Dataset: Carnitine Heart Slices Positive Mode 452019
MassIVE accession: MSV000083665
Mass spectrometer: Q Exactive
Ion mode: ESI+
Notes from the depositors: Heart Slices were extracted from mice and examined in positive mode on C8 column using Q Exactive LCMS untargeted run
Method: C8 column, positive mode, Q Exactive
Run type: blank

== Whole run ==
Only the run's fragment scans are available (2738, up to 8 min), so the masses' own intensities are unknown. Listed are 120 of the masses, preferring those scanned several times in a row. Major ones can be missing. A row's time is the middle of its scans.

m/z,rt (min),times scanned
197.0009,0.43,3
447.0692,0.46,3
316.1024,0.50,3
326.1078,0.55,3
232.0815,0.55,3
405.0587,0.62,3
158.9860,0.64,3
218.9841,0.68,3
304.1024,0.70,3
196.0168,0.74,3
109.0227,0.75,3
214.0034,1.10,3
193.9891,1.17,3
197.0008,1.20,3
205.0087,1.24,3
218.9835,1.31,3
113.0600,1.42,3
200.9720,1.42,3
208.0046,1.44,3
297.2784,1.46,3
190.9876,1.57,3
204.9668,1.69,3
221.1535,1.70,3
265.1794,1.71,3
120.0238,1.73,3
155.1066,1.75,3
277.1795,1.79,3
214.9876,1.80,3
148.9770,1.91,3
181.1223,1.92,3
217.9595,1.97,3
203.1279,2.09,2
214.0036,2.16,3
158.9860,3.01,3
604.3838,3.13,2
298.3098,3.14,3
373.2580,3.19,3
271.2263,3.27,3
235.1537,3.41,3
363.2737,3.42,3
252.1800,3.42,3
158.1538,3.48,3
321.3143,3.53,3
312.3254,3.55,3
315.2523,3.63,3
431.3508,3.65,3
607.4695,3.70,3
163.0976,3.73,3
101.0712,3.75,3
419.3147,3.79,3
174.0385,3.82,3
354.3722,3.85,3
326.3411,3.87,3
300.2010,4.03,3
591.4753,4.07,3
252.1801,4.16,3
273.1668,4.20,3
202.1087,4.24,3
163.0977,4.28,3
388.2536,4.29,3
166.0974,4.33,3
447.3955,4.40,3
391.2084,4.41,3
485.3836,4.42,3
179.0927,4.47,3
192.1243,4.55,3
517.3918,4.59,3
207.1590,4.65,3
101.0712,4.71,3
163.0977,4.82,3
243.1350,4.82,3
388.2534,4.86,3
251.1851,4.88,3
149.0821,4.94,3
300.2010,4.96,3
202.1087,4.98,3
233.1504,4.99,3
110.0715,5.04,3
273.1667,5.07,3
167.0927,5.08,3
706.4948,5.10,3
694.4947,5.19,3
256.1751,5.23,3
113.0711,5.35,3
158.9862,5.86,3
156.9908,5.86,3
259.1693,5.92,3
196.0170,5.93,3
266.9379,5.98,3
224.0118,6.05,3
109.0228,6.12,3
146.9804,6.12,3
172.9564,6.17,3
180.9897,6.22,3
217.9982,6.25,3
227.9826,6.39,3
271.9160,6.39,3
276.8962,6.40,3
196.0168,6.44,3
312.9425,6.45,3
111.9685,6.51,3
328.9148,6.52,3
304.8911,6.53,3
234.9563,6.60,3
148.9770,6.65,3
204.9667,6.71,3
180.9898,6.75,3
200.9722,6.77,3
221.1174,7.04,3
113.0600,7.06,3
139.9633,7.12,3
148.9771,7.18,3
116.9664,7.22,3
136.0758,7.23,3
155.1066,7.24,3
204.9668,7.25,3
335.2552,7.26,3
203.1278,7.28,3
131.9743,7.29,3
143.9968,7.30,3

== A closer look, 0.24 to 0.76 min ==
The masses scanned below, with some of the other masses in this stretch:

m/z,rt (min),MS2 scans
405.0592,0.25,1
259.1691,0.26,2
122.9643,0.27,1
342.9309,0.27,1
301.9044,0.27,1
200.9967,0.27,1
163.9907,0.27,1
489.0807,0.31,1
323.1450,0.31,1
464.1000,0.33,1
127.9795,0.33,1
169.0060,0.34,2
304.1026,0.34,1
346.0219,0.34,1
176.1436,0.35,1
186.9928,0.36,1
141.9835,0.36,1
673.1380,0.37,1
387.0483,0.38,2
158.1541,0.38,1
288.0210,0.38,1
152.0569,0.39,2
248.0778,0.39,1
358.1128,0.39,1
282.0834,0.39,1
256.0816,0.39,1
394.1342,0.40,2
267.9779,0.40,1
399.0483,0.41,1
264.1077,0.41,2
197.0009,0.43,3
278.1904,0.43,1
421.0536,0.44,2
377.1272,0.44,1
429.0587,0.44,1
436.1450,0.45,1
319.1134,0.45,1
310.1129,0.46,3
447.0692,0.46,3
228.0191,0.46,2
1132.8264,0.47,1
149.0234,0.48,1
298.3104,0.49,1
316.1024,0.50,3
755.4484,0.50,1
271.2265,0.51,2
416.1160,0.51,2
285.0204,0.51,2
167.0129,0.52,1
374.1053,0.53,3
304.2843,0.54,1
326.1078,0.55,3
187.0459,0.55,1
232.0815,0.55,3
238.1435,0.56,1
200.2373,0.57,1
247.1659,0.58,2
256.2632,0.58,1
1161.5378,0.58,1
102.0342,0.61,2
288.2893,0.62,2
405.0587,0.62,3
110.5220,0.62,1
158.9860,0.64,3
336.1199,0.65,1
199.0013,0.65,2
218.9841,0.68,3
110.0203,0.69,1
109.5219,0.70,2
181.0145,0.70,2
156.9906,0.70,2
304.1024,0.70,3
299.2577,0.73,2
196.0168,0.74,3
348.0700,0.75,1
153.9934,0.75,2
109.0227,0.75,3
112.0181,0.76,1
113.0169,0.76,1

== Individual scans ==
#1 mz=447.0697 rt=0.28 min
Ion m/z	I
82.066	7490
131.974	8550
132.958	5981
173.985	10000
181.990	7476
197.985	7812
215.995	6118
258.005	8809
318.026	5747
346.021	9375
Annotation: Fragments with one fitting formula: 82.066 C5H8N+.

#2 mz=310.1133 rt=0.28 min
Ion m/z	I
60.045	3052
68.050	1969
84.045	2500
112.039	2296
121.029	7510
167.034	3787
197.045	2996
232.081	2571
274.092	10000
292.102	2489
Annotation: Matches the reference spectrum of N-acetylneuraminate. Formula C11H19NO9, ion [M+H]+, structure C(O)(CO)C(O)C1OC(O)(C(=O)O)CC(O)C1NC(C)=O. Could also be Aceneuramic acid (CC(=O)NC(C(O)CC(=O)C(=O)O)C(O)C(O)C(O)CO).
Peak formulas, by exact mass: m/z 292.102 C11H18NO8+ loss of H2O; m/z 274.092 C11H16NO7+ loss of 2 H2O; m/z 232.081 C9H14NO6+ loss of C2H6O3; m/z 197.045 C9H9O5+; m/z 167.034 C8H7O4+; m/z 121.029 C7H5O2+; m/z 112.039 C5H6NO2+; m/z 84.045 C4H6NO+; m/z 68.050 C4H6N+; m/z 60.045 C2H6NO+

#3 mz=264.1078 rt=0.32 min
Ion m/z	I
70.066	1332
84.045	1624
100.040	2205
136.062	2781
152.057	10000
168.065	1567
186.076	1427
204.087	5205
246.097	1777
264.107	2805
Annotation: Tentative composition C10H18NO7+. This spectrum alone may not be enough to confirm it.
Peak formulas, by exact mass: m/z 264.107 C10H18NO7+ precursor; m/z 246.097 C10H16NO6+ loss of H2O; m/z 204.087 C8H14NO5+ loss of C2H4O2; m/z 186.076 C8H12NO4+ loss of C2H6O3; m/z 168.065 C8H10NO3+; m/z 152.057 C4H10NO5+; m/z 100.040 C4H6NO2+; m/z 84.045 C4H6NO+; m/z 70.066 C4H8N+

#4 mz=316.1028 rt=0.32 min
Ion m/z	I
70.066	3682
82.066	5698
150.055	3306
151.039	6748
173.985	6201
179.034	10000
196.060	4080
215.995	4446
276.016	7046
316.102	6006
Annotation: Tentative composition C13H18NO8+.
Peak formulas, by exact mass: m/z 316.102 C13H18NO8+ precursor; m/z 196.060 C9H10NO4+; m/z 179.034 C9H7O4+; m/z 151.039 C8H7O3+; m/z 150.055 C8H8NO2+; m/z 82.066 C5H8N+; m/z 70.066 C4H8N+

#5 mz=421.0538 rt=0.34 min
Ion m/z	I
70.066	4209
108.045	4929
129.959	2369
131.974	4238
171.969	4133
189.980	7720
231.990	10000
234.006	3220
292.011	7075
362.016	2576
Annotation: Reads as iron adduct ion (FeC13H21N2O10+).

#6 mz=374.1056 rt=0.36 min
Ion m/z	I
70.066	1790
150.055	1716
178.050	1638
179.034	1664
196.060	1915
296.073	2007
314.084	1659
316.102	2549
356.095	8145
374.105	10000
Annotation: C13H21NNaO10+; most likely C13H21NO10 as [M+Na]+. No structure assigned. A better scan would help confirm this.
Peak formulas, by exact mass: m/z 374.105 C13H21NNaO10+ precursor; m/z 356.095 C13H19NNaO9+ loss of H2O; m/z 314.084 C11H17NNaO8+ loss of C2H4O2; m/z 196.060 C9H10NO4+; m/z 179.034 C9H7O4+; m/z 178.050 C9H8NO3+; m/z 150.055 C8H8NO2+; m/z 70.066 C4H8N+
Possible structures for C13H21NO10 [M+Na]+ (probability): 0.25 N-Acetyl-9-O-acetylneuraminic acid, CC(=O)NC1C(O)CC(O)(C(=O)O)OC1C(O)C(O)COC(C)=O; 0.13 CC(=O)NC1C(O)CC(O)(C(=O)O)OC1C(O)C(O)CCC(=O)O; 0.05 CC(=O)NC1C(O)C(C(C)=O)C(O)(C(=O)O)OC1C(O)C(O)CO; 0.05 7-O-Acetyl-N-acetylneuraminic acid, CC(=O)NC1C(O)CC(O)(C(=O)O)OC1C(OC(C)=O)C(O)CO; 0.05 CC(=O)NC1C(O)CC(O)(C(=O)O)OC1C(O)C(CO)OC(C)=O; 0.47 none of these

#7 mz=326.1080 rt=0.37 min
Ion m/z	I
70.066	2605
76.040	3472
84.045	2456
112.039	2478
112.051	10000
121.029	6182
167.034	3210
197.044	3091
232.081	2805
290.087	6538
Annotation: [M+H]+ of C11H19NO10; best candidate, uncertain: N-Glycolylneuraminic acid, O=C(CO)NC1C(O)CC(O)(C(=O)O)OC1C(O)C(O)CO.
Peak formulas, by exact mass: m/z 290.087 C11H16NO8+ loss of 2 H2O; m/z 232.081 C9H14NO6+ loss of C2H6O4; m/z 197.044 C9H9O5+; m/z 167.034 C8H7O4+; m/z 121.029 C7H5O2+; m/z 112.039 C5H6NO2+; m/z 84.045 C4H6NO+; m/z 76.040 C2H6NO2+; m/z 70.066 C4H8N+
Possible structures for C11H19NO10 [M+H]+ (probability): 0.56 N-Glycolylneuraminic acid, O=C(CO)NC1C(O)CC(O)(C(=O)O)OC1C(O)C(O)CO; 0.07 O=C(CO)NC1(O)C(O)CC(C(=O)O)OC1C(O)C(O)CO; 0.05 NC1C(O)CC(OC(=O)CO)(C(=O)O)OC1C(O)C(O)CO; 0.05 O=C(CO)NC(C(O)CC(=O)C(=O)O)C(O)C(O)C(O)CO; 0.05 O=C(CO)NC1C(O)CC(O)(C(=O)O)OC(C(O)CO)C1O; 0.22 none of these

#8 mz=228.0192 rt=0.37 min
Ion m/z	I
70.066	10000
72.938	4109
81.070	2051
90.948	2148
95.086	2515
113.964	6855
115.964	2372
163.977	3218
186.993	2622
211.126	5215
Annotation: Fragments with one fitting formula: 70.066 C4H8N+.

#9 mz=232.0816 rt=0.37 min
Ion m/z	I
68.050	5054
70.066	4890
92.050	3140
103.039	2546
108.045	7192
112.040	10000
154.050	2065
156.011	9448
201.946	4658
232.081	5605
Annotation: Tentative composition C9H14NO6+.
Peak formulas, by exact mass: m/z 232.081 C9H14NO6+ precursor; m/z 154.050 C7H8NO3+ loss of C2H6O3; m/z 112.040 C5H6NO2+; m/z 108.045 C6H6NO+; m/z 103.039 C4H7O3+; m/z 92.050 C6H6N+; m/z 70.066 C4H8N+; m/z 68.050 C4H6N+

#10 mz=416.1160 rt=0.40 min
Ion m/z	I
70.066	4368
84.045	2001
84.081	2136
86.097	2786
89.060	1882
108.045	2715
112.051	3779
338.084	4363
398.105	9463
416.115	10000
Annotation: Tentative composition C15H23NNaO11+.
Peak formulas, by exact mass: m/z 416.115 C15H23NNaO11+ precursor; m/z 398.105 C15H21NNaO10+ loss of H2O; m/z 108.045 C6H6NO+; m/z 89.060 C4H9O2+; m/z 86.097 C5H12N+; m/z 84.081 C5H10N+; m/z 84.045 C4H6NO+; m/z 70.066 C4H8N+
Possible structures for C15H23NO11 [M+Na]+ (probability): 0.21 CC(=O)NC1C(O)CC(O)(C(=O)O)OC1C(O)C(COC(C)=O)OC(C)=O; 0.79 none of these

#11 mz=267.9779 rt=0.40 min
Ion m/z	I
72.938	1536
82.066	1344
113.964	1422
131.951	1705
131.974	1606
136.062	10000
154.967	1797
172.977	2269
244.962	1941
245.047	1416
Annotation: Not annotated.

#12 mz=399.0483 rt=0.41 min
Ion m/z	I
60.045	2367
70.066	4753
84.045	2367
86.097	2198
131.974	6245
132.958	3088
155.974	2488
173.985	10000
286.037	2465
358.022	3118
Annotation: Fragments with one fitting formula: 86.097 C5H12N+, 84.045 C4H6NO+, 70.066 C4H8N+.

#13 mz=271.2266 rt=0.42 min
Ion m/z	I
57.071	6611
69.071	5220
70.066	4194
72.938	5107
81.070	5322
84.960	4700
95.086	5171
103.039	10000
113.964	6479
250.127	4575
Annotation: Fragments with one fitting formula: 103.039 C4H7O3+, 95.086 C7H11+, 81.070 C6H9+, 70.066 C4H8N+, 69.071 C5H9+.

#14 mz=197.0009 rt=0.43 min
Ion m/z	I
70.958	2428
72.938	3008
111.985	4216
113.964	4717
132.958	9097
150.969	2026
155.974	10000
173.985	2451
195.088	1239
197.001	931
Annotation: Reads as inorganic or metal-containing ion.

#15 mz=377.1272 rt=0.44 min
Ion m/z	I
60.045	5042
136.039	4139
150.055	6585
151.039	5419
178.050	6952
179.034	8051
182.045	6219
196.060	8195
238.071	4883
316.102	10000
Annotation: Fragments with one fitting formula: 60.045 C2H6NO+.

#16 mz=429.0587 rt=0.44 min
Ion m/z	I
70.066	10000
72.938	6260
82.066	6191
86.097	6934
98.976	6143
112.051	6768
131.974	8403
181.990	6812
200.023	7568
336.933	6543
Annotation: Fragments with one fitting formula: 112.051 C4H6N3O+, 86.097 C5H12N+, 82.066 C5H8N+, 70.066 C4H8N+.

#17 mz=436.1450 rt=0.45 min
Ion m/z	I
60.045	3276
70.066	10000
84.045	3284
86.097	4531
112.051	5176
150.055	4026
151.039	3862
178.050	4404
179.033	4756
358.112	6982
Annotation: C17H26NO12+; most likely C17H25NO12 as [M+H]+. No structure assigned.
Peak formulas, by exact mass: m/z 358.112 C15H20NO9+ loss of C2H6O3; m/z 179.033 C9H7O4+; m/z 178.050 C9H8NO3+; m/z 151.039 C8H7O3+; m/z 150.055 C8H8NO2+; m/z 86.097 C5H12N+; m/z 84.045 C4H6NO+; m/z 70.066 C4H8N+; m/z 60.045 C2H6NO+
Possible structures for C17H25NO12 [M+H]+ (probability): 0.44 CC(=O)NC1C(O)CC(O)(C(=O)O)OC1C(OC(C)=O)C(COC(C)=O)OC(C)=O; 0.12 CC(=O)NC1C(OC(C)=O)CC(O)(C(=O)O)OC1C(OC(C)=O)C(O)COC(C)=O; 0.10 CC(=O)NC1C(OC(C)=O)CC(O)(C(=O)O)OC1C(O)C(COC(C)=O)OC(C)=O; 0.34 none of these

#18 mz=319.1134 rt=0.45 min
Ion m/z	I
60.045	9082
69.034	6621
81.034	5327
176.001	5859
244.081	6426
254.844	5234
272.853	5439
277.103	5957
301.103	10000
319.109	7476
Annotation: Precursor loses H2O to 301.103, C2H2O to 277.103, C2H5NO2 to 244.081. Tentative formulas, best first: C12H19N2O8+, score 0.86. If right, neutral C12H18N2O8, [M+H]+. Assuming C12H19N2O8+: assigned product ions: 301.103 C12H17N2O7+, 277.103 C10H17N2O7+, 244.081 C10H14NO6+, 81.034 C5H5O+, 69.034 C4H5O+, 60.045 C2H6NO+.

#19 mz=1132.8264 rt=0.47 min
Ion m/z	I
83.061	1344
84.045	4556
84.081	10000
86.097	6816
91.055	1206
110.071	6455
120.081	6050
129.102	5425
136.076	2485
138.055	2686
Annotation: Fragments with one fitting formula: 138.055 C7H8NO2+, 136.076 C8H10NO+, 129.102 C6H13N2O+, 120.081 C8H10N+, 110.071 C5H8N3+, 91.055 C7H7+, 86.097 C5H12N+, 84.081 C5H10N+, 84.045 C4H6NO+, 83.061 C4H7N2+.

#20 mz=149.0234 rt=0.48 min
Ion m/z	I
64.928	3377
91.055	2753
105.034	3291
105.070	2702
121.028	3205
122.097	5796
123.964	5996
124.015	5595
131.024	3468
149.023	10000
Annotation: Precursor loses CO to 121.028, CO2 to 105.034.

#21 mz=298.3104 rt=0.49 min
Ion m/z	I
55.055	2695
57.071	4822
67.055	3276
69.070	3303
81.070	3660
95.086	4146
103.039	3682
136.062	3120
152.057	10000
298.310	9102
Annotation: Fragments with one fitting formula: 95.086 C7H11+, 81.070 C6H9+, 69.070 C5H9+, 67.055 C5H7+.

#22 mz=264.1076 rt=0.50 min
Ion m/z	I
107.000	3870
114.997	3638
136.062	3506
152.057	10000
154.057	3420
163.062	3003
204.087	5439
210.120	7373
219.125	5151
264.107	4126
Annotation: Tentative composition C10H18NO7+. This spectrum alone may not be enough to confirm it.

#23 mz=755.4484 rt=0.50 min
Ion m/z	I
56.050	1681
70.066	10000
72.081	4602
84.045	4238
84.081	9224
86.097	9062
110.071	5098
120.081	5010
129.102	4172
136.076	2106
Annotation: Fragments with one fitting formula: 136.076 C8H10NO+, 129.102 C6H13N2O+, 120.081 C8H10N+, 110.071 C5H8N3+, 86.097 C5H12N+, 84.081 C5H10N+, 84.045 C4H6NO+, 72.081 C4H10N+, 70.066 C4H8N+, 56.050 C3H6N+.

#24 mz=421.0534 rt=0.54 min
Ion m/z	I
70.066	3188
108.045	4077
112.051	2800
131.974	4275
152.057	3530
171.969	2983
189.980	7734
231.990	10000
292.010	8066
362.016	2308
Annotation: Reads as iron adduct ion (FeC13H21N2O10+).

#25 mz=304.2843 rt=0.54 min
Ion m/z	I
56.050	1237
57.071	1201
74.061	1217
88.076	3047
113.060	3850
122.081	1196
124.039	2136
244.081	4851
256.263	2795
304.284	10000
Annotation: Fragments with one fitting formula: 122.081 C4H12NO3+, 88.076 C4H10NO+, 74.061 C3H8NO+, 57.071 C4H9+, 56.050 C3H6N+.

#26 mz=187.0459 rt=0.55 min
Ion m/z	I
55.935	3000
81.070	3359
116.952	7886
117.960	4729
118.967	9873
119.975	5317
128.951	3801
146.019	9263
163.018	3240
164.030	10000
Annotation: Tentative composition C5H7N4O4+. This ion alone may not settle the call. Much of the strong signal is not assigned to this ion.

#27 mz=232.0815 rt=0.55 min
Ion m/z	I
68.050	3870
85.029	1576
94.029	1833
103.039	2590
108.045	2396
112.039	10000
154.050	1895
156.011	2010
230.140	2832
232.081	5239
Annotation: C9H14NO6+; most likely C9H13NO6 as [M+H]+. No structure assigned.
Peak formulas, by exact mass: m/z 232.081 C9H14NO6+ precursor; m/z 154.050 C7H8NO3+ loss of C2H6O3; m/z 112.039 C5H6NO2+; m/z 108.045 C6H6NO+; m/z 103.039 C4H7O3+; m/z 94.029 C5H4NO+; m/z 85.029 C4H5O2+; m/z 68.050 C4H6N+

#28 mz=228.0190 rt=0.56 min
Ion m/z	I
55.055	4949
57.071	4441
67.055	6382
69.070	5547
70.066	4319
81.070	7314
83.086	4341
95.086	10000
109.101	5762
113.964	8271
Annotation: Fragments with one fitting formula: 70.066 C4H8N+, 67.055 C5H7+.

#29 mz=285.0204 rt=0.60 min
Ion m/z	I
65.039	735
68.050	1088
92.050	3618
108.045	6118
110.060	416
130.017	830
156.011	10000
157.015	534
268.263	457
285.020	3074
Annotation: Sulfachloropyridazine, C10H9ClN4O2S, [M+H]+, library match (level 2). SMILES Nc1ccc(S(=O)(=O)Nc2ccc(Cl)nn2)cc1 Could also be Sulfaclozine (Nc1ccc(S(=O)(=O)Nc2cncc(Cl)n2)cc1).
Peak formulas, by exact mass: m/z 285.020 C10H10ClN4O2S+ precursor; m/z 156.011 C6H6NO2S+; m/z 130.017 C4H5ClN3+; m/z 110.060 C6H8NO+; m/z 108.045 C6H6NO+; m/z 92.050 C6H6N+; m/z 68.050 C4H6N+; m/z 65.039 C5H5+

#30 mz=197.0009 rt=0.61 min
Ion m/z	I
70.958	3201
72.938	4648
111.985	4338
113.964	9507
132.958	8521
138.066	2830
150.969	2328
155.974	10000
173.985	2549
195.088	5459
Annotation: Reads as inorganic or metal-containing ion.

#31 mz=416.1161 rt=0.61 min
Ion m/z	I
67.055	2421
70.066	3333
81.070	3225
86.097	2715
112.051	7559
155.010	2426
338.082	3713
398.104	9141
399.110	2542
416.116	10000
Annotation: C15H23NNaO11+; most likely C15H23NO11 as [M+Na]+. No structure assigned. This ion alone may not settle the call.
Peak formulas, by exact mass: m/z 416.116 C15H23NNaO11+ precursor; m/z 86.097 C5H12N+; m/z 81.070 C6H9+; m/z 70.066 C4H8N+; m/z 67.055 C5H7+

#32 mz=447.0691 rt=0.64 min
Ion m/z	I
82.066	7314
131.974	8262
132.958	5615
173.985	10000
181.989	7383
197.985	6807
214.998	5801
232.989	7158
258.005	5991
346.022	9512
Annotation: Fragments with one fitting formula: 82.066 C5H8N+.

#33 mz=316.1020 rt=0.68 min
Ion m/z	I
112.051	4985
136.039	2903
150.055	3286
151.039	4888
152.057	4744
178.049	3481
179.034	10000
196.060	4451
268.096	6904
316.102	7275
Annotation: Composition C13H18NO8+; not identified further. Possibly formed in the source.
Peak formulas, by exact mass: m/z 316.102 C13H18NO8+ precursor; m/z 196.060 C9H10NO4+; m/z 179.034 C9H7O4+; m/z 178.049 C9H8NO3+; m/z 151.039 C8H7O3+; m/z 150.055 C8H8NO2+; m/z 136.039 C7H6NO2+

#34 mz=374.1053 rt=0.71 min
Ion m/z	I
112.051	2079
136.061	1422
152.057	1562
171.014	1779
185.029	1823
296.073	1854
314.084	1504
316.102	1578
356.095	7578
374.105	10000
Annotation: Tentative composition C13H21NNaO10+.
Peak formulas, by exact mass: m/z 374.105 C13H21NNaO10+ precursor; m/z 356.095 C13H19NNaO9+ loss of H2O; m/z 316.102 C11H19NNaO8+ loss of C2H2O2; m/z 185.029 C4H9O8+; m/z 136.061 C4H10NO4+
Possible structures for C13H21NO10 [M+Na]+ (probability): 0.15 7-O-Acetyl-N-acetylneuraminic acid, CC(=O)NC1C(O)CC(O)(C(=O)O)OC1C(OC(C)=O)C(O)CO; 0.13 N-Acetyl-9-O-acetylneuraminic acid, CC(=O)NC1C(O)CC(O)(C(=O)O)OC1C(O)C(O)COC(C)=O; 0.11 CC(=O)NC1C(O)CC(OC(C)=O)(C(=O)O)OC1C(O)C(O)CO; 0.05 CC(=O)NC1C(O)CC(O)(C(=O)O)OC1C(O)C(CO)OC(C)=O; 0.56 none of these

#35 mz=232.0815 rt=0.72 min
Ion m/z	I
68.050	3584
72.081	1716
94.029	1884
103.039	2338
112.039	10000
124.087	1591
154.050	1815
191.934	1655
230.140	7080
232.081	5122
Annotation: C9H14NO6+; most likely C9H13NO6 as [M+H]+. No structure assigned.
Peak formulas, by exact mass: m/z 232.081 C9H14NO6+ precursor; m/z 154.050 C7H8NO3+ loss of C2H6O3; m/z 112.039 C5H6NO2+; m/z 103.039 C4H7O3+; m/z 94.029 C5H4NO+; m/z 72.081 C4H10N+; m/z 68.050 C4H6N+

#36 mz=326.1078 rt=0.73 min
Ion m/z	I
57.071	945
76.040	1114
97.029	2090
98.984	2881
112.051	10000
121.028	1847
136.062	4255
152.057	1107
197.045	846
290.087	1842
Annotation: Composition C11H20NO10+; not identified further.

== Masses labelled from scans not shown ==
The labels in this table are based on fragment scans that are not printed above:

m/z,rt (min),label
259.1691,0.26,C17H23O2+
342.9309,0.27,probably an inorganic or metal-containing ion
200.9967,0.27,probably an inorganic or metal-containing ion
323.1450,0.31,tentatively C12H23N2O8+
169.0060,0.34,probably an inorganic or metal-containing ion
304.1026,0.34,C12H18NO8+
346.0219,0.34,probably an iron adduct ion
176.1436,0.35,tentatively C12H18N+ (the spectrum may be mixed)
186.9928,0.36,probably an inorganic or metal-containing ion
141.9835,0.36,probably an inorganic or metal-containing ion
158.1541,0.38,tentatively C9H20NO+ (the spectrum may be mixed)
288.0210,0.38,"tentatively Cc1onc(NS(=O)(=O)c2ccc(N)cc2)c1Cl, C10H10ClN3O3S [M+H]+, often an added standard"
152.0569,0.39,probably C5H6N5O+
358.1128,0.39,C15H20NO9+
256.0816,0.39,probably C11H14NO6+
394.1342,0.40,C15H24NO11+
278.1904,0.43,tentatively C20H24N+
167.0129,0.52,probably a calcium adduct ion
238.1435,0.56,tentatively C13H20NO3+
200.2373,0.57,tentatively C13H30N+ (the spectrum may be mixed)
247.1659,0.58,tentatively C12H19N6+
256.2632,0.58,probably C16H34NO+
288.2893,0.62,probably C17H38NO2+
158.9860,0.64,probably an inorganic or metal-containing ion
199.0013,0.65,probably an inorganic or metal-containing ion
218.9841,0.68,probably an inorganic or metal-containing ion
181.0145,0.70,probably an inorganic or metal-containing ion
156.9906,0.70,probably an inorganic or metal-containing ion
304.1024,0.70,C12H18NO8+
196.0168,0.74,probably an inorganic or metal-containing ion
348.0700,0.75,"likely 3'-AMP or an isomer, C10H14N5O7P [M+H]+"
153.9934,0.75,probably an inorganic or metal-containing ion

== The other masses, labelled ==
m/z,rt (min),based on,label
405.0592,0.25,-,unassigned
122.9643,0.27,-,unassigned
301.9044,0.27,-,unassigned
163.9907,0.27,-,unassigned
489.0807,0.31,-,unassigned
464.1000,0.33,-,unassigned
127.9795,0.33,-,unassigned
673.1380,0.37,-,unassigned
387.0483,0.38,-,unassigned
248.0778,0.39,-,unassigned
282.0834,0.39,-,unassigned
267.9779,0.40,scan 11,unassigned
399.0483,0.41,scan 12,unassigned
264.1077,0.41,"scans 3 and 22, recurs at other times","tentatively C10H18NO7+ (perhaps background, or a peak's tail)"
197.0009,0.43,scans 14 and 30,probably an inorganic or metal-containing ion
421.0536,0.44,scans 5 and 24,probably an iron adduct ion
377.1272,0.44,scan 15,unassigned
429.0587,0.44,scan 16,unassigned
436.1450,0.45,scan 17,probably C17H25NO12 [M+H]+
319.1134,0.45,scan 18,unassigned
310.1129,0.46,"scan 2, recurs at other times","putatively N-acetylneuraminate or an isomer, C11H19NO9 [M+H]+ (perhaps background, or a peak's tail)"
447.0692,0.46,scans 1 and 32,unassigned
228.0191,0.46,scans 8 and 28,unassigned
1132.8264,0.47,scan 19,unassigned
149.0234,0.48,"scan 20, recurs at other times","unassigned (perhaps background, or a peak's tail)"
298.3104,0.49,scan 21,unassigned
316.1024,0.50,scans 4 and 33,tentatively C13H18NO8+
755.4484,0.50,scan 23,unassigned
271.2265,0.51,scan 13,unassigned
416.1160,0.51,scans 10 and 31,probably C15H23NO11 [M+Na]+
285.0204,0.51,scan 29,"putatively Sulfachloropyridazine or an isomer, C10H9ClN4O2S [M+H]+, often an added standard"
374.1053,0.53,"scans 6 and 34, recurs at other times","probably C13H21NO10 [M+Na]+ (perhaps background, or a peak's tail)"
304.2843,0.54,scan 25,unassigned
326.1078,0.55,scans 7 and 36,"tentatively N-Glycolylneuraminic acid, C11H19NO10 [M+H]+"
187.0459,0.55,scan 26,tentatively C5H7N4O4+ (the spectrum may be mixed)
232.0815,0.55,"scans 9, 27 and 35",probably C9H13NO6 [M+H]+
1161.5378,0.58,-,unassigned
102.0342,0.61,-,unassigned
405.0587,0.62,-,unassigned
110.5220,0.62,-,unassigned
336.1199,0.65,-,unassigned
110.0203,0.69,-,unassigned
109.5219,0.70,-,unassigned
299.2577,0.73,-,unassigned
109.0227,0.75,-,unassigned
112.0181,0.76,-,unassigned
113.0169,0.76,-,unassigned